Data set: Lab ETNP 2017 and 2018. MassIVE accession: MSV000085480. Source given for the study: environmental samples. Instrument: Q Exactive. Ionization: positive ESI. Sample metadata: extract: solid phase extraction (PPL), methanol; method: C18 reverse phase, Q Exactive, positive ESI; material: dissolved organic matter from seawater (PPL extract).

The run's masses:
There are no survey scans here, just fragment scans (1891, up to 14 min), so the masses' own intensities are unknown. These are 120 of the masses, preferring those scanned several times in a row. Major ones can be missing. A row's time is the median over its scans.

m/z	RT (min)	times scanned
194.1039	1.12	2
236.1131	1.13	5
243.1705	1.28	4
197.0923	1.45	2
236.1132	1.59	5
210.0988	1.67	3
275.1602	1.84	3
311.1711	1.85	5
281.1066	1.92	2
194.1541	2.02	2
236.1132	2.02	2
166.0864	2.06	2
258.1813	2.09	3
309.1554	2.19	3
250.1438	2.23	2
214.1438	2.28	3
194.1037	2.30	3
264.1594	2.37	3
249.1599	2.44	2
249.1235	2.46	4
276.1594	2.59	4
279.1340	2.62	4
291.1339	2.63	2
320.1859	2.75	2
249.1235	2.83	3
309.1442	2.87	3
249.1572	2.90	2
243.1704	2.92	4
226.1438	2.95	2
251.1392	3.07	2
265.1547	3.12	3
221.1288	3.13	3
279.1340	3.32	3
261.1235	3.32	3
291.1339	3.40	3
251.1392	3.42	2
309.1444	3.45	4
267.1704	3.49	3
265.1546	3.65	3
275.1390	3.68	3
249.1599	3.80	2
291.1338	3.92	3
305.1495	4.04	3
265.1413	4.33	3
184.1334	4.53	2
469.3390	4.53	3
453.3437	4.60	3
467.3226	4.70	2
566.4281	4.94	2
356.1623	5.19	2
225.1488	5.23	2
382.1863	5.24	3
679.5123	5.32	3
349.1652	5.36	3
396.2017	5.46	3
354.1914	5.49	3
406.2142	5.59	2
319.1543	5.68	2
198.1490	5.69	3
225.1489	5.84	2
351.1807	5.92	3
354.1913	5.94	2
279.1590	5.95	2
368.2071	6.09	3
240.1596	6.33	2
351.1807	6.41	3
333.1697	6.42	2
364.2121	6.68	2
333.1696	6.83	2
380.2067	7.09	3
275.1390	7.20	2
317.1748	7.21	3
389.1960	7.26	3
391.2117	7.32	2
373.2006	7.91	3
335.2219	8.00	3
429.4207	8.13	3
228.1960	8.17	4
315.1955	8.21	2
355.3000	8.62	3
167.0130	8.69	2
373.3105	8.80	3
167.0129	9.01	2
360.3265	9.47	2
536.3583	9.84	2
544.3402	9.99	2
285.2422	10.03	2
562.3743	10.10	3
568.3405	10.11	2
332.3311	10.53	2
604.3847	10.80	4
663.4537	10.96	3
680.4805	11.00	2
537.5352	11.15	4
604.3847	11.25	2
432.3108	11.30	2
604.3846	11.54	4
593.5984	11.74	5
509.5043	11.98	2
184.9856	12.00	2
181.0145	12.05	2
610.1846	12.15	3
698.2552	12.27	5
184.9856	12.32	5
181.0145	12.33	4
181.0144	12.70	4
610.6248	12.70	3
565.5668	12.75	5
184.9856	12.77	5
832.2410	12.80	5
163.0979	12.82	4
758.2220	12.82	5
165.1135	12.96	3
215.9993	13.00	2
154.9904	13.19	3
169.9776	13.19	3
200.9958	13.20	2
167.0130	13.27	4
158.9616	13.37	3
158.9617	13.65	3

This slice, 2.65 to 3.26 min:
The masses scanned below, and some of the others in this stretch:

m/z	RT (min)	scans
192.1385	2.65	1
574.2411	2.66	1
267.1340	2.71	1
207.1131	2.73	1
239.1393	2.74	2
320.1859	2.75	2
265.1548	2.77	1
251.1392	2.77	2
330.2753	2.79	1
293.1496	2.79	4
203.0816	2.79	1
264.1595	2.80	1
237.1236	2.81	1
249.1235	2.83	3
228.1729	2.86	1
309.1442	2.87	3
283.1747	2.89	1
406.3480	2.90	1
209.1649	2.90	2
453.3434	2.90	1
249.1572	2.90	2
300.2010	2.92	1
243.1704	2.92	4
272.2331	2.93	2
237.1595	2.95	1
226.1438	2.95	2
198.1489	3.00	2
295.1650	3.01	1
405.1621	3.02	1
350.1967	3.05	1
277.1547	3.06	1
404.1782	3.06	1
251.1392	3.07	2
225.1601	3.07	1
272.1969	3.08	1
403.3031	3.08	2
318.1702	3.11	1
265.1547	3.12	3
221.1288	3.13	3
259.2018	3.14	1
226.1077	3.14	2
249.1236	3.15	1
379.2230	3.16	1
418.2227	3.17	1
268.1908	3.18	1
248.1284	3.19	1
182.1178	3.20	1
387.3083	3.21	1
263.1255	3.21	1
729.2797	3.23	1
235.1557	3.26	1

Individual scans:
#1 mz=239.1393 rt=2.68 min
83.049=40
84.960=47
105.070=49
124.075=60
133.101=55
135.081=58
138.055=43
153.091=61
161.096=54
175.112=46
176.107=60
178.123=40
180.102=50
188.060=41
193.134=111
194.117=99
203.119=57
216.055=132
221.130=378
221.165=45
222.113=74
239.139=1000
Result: Composition C12H19N2O3+; not identified further.
Fragment ions: 239.139 = C12H19N2O3+ precursor; 222.113 = C12H16NO3+; 203.119 = C12H15N2O+; 194.117 = C11H16NO2+; 193.134 = C11H17N2O+; 180.102 = C10H14NO2+; 178.123 = C11H16NO+; 176.107 = C11H14NO+; 161.096 = C11H13O+; 153.091 = C9H13O2+; 138.055 = C7H8NO2+; 135.081 = C9H11O+; 124.075 = C7H10NO+; 105.070 = C8H9+; 83.049 = C5H7O+

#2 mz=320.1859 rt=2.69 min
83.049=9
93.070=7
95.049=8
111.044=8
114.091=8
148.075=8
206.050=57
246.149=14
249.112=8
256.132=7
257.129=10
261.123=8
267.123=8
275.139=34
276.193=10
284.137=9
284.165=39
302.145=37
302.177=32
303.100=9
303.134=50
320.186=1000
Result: Best ion formula, uncertain: C18H26NO4+.

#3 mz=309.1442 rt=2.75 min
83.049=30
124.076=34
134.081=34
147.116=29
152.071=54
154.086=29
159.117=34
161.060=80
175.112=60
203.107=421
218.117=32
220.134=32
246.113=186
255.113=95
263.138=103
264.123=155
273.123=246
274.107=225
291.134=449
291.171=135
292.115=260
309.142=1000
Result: Mass differences fit H2O to 291.134, H2O + NH3 to 274.107, 2 H2O to 273.123, CH3NO to 264.123. Small ions: 154.086 C8H12NO2+, 152.071 C8H10NO2+, 147.116 C11H15+, 134.081 C5H12NO3+, 124.076 C7H10NO+, 83.049 C5H7O+.

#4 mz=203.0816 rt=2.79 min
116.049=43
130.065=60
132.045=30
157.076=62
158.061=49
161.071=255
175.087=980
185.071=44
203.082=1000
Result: Likely formula C11H10N2O2 ([M+H]+, ion C11H11N2O2+).
Possible structures for C11H10N2O2 [M+H]+ (probability): 2-(4-methylquinazolin-2-yl)acetic acid, Cc1nc(CC(=O)O)nc2ccccc12, p=0.23; other, p=0.77
Fragment ions: 203.082 = C11H11N2O2+ precursor; 185.071 = C11H9N2O+; 175.087 = C10H11N2O+; 161.071 = C9H9N2O+; 158.061 = C10H8NO+; 157.076 = C10H9N2+; 130.065 = C9H8N+; 116.049 = C8H6N+

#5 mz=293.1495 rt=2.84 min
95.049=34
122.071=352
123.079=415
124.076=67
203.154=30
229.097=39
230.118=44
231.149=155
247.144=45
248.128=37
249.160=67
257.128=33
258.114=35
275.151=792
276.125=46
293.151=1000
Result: Composition C15H21N2O4+; not identified further. A better scan would help confirm this.

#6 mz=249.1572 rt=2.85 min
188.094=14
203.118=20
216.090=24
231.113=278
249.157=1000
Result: Composition C12H22N2NaO2+; not identified further. Another ion of the same compound would help confirm this.

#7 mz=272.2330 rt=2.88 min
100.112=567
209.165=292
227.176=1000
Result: Mass differences fit C2H7N to 227.176. Tentative formulas, best first: C14H30N3O2+ 0.77. The first would be C14H29N3O2 as [M+H]+. Assuming C14H30N3O2+: assigned product ions: 227.176 C12H23N2O2+, 209.165 C12H21N2O+, 100.112 C6H14N+.

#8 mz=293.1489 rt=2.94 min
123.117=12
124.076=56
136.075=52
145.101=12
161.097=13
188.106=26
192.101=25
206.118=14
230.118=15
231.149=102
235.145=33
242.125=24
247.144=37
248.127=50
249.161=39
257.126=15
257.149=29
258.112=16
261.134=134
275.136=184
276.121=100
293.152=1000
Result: Mass differences fit NH3 to 276.121, CH3NO to 248.127, CH2O2 to 247.144. Small ions: 145.101 C11H13+, 136.075 C8H10NO+, 124.076 C7H10NO+, 123.117 C9H15+. Commonly read as 136.075 (tyrosine immonium), though other structures fit.

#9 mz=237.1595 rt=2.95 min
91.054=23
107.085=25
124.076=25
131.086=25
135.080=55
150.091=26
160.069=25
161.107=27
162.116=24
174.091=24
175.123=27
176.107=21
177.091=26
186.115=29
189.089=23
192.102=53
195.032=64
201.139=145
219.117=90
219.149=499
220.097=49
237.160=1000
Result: Composition C13H21N2O2+; not identified further.
Fragment ions: 237.160 = C13H21N2O2+ precursor; 219.149 = C13H19N2O+; 201.139 = C13H17N2+; 192.102 = C11H14NO2+; 177.091 = C11H13O2+; 176.107 = C11H14NO+; 175.123 = C11H15N2+; 174.091 = C11H12NO+; 161.107 = C10H13N2+; 150.091 = C9H12NO+; 135.080 = C9H11O+; 131.086 = C10H11+; 124.076 = C7H10NO+; 107.085 = C8H11+; 91.054 = C7H7+

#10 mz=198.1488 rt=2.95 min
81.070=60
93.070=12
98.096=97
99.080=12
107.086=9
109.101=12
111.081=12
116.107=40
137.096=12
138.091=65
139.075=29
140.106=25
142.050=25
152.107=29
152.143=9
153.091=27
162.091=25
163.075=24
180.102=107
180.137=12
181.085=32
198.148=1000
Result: Composition C11H20NO2+; not identified further.
Fragment ions: 198.148 = C11H20NO2+ precursor; 153.091 = C9H13O2+; 152.143 = C10H18N+; 152.107 = C9H14NO+; 140.106 = C8H14NO+; 139.075 = C8H11O2+; 138.091 = C8H12NO+; 137.096 = C9H13O+; 116.107 = C6H14NO+; 111.081 = C7H11O+; 109.101 = C8H13+; 107.086 = C8H11+; 99.080 = C6H11O+; 98.096 = C6H12N+; 93.070 = C7H9+; 81.070 = C6H9+

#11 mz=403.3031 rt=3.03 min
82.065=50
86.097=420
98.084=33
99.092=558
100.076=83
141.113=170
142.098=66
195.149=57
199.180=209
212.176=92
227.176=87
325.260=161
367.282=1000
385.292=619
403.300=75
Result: Mass differences fit H2O to 385.292, 2 H2O to 367.282. Tentative formulas, best first: C18H39N6O4+ 0.89. The first would be C18H38N6O4 as [M+H]+. Assuming C18H39N6O4+: fragments: 385.292 C18H37N6O3+, 367.282 C18H35N6O2+, 325.260 C17H33N4O2+, 227.176 C12H23N2O2+, 212.176 C11H22N3O+, 199.180 C11H23N2O+, 195.149 C11H19N2O+, 142.098 C6H12N3O+, 141.113 C6H13N4+, 100.076 C5H10NO+, 99.092 C5H11N2+, 86.097 C5H12N+, 82.065 C5H8N+.

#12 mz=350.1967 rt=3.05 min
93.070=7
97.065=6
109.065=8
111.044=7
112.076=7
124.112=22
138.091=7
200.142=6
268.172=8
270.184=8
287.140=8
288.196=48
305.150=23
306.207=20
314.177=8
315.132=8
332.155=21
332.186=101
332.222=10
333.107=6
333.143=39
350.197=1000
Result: Mass differences fit H2O to 332.186, CO2 to 306.207. Small ions: 138.091 C8H12NO+, 124.112 C8H14N+, 112.076 C6H10NO+, 111.044 C6H7O2+, 109.065 C7H9O+, 97.065 C6H9O+, 93.070 C7H9+.

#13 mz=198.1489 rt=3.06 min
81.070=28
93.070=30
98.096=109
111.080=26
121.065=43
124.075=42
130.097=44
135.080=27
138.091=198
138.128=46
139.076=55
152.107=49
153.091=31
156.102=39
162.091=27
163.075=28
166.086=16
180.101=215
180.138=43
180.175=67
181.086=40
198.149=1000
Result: Composition C11H20NO2+; not identified further.
Fragment ions: 198.149 = C11H20NO2+ precursor; 180.138 = C11H18NO+; 156.102 = C8H14NO2+; 153.091 = C9H13O2+; 152.107 = C9H14NO+; 139.076 = C8H11O2+; 138.128 = C9H16N+; 138.091 = C8H12NO+; 135.080 = C9H11O+; 124.075 = C7H10NO+; 121.065 = C8H9O+; 111.080 = C7H11O+; 98.096 = C6H12N+; 93.070 = C7H9+; 81.070 = C6H9+

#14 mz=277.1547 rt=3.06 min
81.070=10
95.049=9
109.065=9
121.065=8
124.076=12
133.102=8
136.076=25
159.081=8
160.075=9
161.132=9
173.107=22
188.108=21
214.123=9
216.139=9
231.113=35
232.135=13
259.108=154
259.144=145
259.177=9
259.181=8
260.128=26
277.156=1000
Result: Composition C15H21N2O3+; not identified further.
Fragment ions: 277.156 = C15H21N2O3+ precursor; 260.128 = C15H18NO3+; 259.144 = C15H19N2O2+; 231.113 = C13H15N2O2+; 216.139 = C14H18NO+; 214.123 = C14H16NO+; 188.108 = C12H14NO+; 173.107 = C11H13N2+; 161.132 = C12H17+; 160.075 = C10H10NO+; 159.081 = C11H11O+; 136.076 = C8H10NO+; 124.076 = C7H10NO+; 121.065 = C8H9O+; 109.065 = C7H9O+; 95.049 = C6H7O+; 81.070 = C6H9+

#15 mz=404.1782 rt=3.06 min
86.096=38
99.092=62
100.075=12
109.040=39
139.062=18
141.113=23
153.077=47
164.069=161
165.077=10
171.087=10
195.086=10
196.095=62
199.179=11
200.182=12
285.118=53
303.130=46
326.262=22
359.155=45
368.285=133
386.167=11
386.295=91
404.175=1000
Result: Small ions: 171.087 C6H11N4O2+, 153.077 C6H9N4O+, 139.062 C5H7N4O+, 109.040 C5H5N2O+, 100.075 C5H10NO+, 99.092 C5H11N2+, 86.096 C5H12N+. Commonly read as 86.096 (leucine or isoleucine immonium), though other structures fit.

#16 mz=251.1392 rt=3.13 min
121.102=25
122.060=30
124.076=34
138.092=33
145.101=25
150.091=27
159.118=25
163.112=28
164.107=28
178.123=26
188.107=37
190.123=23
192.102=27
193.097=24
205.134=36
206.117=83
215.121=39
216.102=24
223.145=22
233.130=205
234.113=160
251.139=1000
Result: Likely formula C13H18N2O3 ([M+H]+, ion C13H19N2O3+).
Fragment ions: 251.139 = C13H19N2O3+ precursor; 234.113 = C13H16NO3+; 223.145 = C12H19N2O2+; 216.102 = C13H14NO2+; 206.117 = C12H16NO2+; 205.134 = C12H17N2O+; 193.097 = C10H13N2O2+; 192.102 = C11H14NO2+; 190.123 = C12H16NO+; 188.107 = C12H14NO+; 178.123 = C11H16NO+; 164.107 = C10H14NO+; 163.112 = C11H15O+; 159.118 = C12H15+; 150.091 = C9H12NO+; 145.101 = C11H13+; 138.092 = C8H12NO+; 124.076 = C7H10NO+; 122.060 = C7H8NO+

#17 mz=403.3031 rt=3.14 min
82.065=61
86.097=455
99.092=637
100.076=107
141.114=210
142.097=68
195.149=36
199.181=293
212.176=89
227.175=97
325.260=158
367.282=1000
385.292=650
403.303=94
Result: Mass differences fit H2O to 385.292, 2 H2O to 367.282. Tentative formulas, best first: C18H39N6O4+ 0.87. The first would be C18H38N6O4 as [M+H]+. Assuming C18H39N6O4+: assigned product ions: 385.292 C18H37N6O3+, 367.282 C18H35N6O2+, 325.260 C17H33N4O2+, 227.175 C12H23N2O2+, 212.176 C11H22N3O+, 199.181 C11H23N2O+, 142.097 C6H12N3O+, 141.114 C6H13N4+, 100.076 C5H10NO+, 99.092 C5H11N2+, 86.097 C5H12N+, 82.065 C5H8N+.

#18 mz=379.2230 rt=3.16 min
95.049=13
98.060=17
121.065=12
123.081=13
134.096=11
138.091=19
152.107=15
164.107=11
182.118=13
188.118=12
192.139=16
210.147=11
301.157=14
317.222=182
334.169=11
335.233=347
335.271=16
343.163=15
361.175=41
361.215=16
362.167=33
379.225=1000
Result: Best ion formula, uncertain: C20H31N2O5+.
Possible structures for C20H30N2O5 [M+H]+ (probability): COc1ccc(C2CCN(CC(O)C3(O)CCN(C(=O)O)CC3)CC2)cc1, p=0.11; other, p=0.89
Fragment ions: 379.225 = C20H31N2O5+ precursor; 335.233 = C19H31N2O3+; 317.222 = C19H29N2O2+; 192.139 = C12H18NO+; 152.107 = C9H14NO+; 138.091 = C8H12NO+; 98.060 = C5H8NO+

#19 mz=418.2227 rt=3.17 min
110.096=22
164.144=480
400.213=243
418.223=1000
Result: Composition C23H32NO6+; not identified further.
Fragment ions: 418.223 = C23H32NO6+ precursor; 400.213 = C23H30NO5+; 164.144 = C11H18N+; 110.096 = C7H12N+

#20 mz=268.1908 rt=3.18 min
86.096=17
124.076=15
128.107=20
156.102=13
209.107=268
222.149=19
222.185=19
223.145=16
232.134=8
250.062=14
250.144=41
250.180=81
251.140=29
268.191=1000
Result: Composition C15H26NO3+; not identified further. A better scan would help confirm this.

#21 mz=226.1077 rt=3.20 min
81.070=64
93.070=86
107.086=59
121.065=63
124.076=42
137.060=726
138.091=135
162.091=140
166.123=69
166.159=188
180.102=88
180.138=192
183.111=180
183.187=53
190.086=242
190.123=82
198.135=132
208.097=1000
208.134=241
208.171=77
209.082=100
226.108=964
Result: Likely formula C11H15NO4 ([M+H]+, ion C11H16NO4+).
Fragment ions: 226.108 = C11H16NO4+ precursor; 209.082 = C11H13O4+; 208.097 = C11H14NO3+; 190.086 = C11H12NO2+; 180.102 = C10H14NO2+; 162.091 = C10H12NO+; 138.091 = C8H12NO+; 137.060 = C8H9O2+; 124.076 = C7H10NO+; 121.065 = C8H9O+; 107.086 = C8H11+; 93.070 = C7H9+; 81.070 = C6H9+

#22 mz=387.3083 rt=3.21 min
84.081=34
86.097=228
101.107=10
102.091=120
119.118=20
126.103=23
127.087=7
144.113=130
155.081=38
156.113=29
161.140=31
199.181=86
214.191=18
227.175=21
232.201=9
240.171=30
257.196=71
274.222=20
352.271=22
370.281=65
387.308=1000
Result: Likely formula C18H38N6O3 ([M+H]+, ion C18H39N6O3+).
Fragment ions: 387.308 = C18H39N6O3+ precursor; 370.281 = C18H36N5O3+; 352.271 = C18H34N5O2+; 257.196 = C12H25N4O2+; 240.171 = C12H22N3O2+; 232.201 = C11H26N3O2+; 227.175 = C12H23N2O2+; 214.191 = C11H24N3O+; 199.181 = C11H23N2O+; 161.140 = C6H17N4O+; 156.113 = C7H14N3O+; 155.081 = C7H11N2O2+; 144.113 = C6H14N3O+; 126.103 = C6H12N3+; 119.118 = C5H15N2O+; 102.091 = C5H12NO+; 101.107 = C5H13N2+; 86.097 = C5H12N+; 84.081 = C5H10N+

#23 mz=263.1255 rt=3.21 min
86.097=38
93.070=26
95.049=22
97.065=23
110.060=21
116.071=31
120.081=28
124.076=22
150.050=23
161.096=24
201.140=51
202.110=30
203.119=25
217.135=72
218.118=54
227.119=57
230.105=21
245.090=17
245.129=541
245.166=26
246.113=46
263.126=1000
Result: Best ion formula, uncertain: C13H20NaO4+. Another ion of the same compound would help confirm this.

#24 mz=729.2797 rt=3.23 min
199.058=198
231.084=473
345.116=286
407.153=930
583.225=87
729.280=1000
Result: Tentative formulas, best first: C28H50NaO20+ 0.34.

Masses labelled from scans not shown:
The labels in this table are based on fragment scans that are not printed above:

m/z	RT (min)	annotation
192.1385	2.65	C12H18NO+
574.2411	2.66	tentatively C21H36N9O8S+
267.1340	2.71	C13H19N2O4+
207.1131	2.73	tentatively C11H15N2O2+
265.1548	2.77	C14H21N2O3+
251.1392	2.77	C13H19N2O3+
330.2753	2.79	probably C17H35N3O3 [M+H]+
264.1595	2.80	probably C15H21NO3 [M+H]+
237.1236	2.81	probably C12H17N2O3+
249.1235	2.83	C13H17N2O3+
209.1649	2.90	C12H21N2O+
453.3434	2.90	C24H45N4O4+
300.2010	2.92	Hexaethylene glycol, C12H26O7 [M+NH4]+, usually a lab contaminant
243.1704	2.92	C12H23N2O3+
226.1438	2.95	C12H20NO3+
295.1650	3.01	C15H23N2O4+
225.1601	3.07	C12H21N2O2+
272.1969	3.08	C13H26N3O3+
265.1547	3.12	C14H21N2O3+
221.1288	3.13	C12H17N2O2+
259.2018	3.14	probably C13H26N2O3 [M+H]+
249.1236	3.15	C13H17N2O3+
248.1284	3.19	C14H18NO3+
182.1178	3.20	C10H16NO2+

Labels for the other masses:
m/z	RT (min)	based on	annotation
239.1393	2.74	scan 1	C12H19N2O3+
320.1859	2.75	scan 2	tentatively C18H26NO4+
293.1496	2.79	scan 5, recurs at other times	probably C15H21N2O4+ (perhaps background, or a peak's tail)
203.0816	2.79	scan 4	probably C11H10N2O2 [M+H]+
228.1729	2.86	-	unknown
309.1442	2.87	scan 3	unknown
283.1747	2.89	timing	probably [M+H]+ of the molecule that gives 300.2010 (Hexaethylene glycol), usually a lab contaminant
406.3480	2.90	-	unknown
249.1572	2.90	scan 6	probably C12H22N2NaO2+
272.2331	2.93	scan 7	unknown
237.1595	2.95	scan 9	C13H21N2O2+
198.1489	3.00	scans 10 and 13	C11H20NO2+
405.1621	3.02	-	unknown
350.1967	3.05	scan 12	unknown
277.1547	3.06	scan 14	C15H21N2O3+
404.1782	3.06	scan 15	unknown
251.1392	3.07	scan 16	probably C13H18N2O3 [M+H]+
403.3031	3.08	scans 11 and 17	unknown
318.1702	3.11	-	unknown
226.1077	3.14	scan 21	probably C11H15NO4 [M+H]+
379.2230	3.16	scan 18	tentatively C20H31N2O5+
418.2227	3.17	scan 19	C23H32NO6+
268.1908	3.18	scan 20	probably C15H26NO3+
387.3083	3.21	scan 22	probably C18H38N6O3 [M+H]+
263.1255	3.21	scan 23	tentatively C13H20NaO4+
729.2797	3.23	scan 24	unknown
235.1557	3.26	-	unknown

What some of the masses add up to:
- At 2.92 min, 2 masses probably come from one molecule, Hexaethylene glycol (C12H26O7), usually a lab contaminant: 300.2010 [M+NH4]+ and 283.1747 [M+H]+.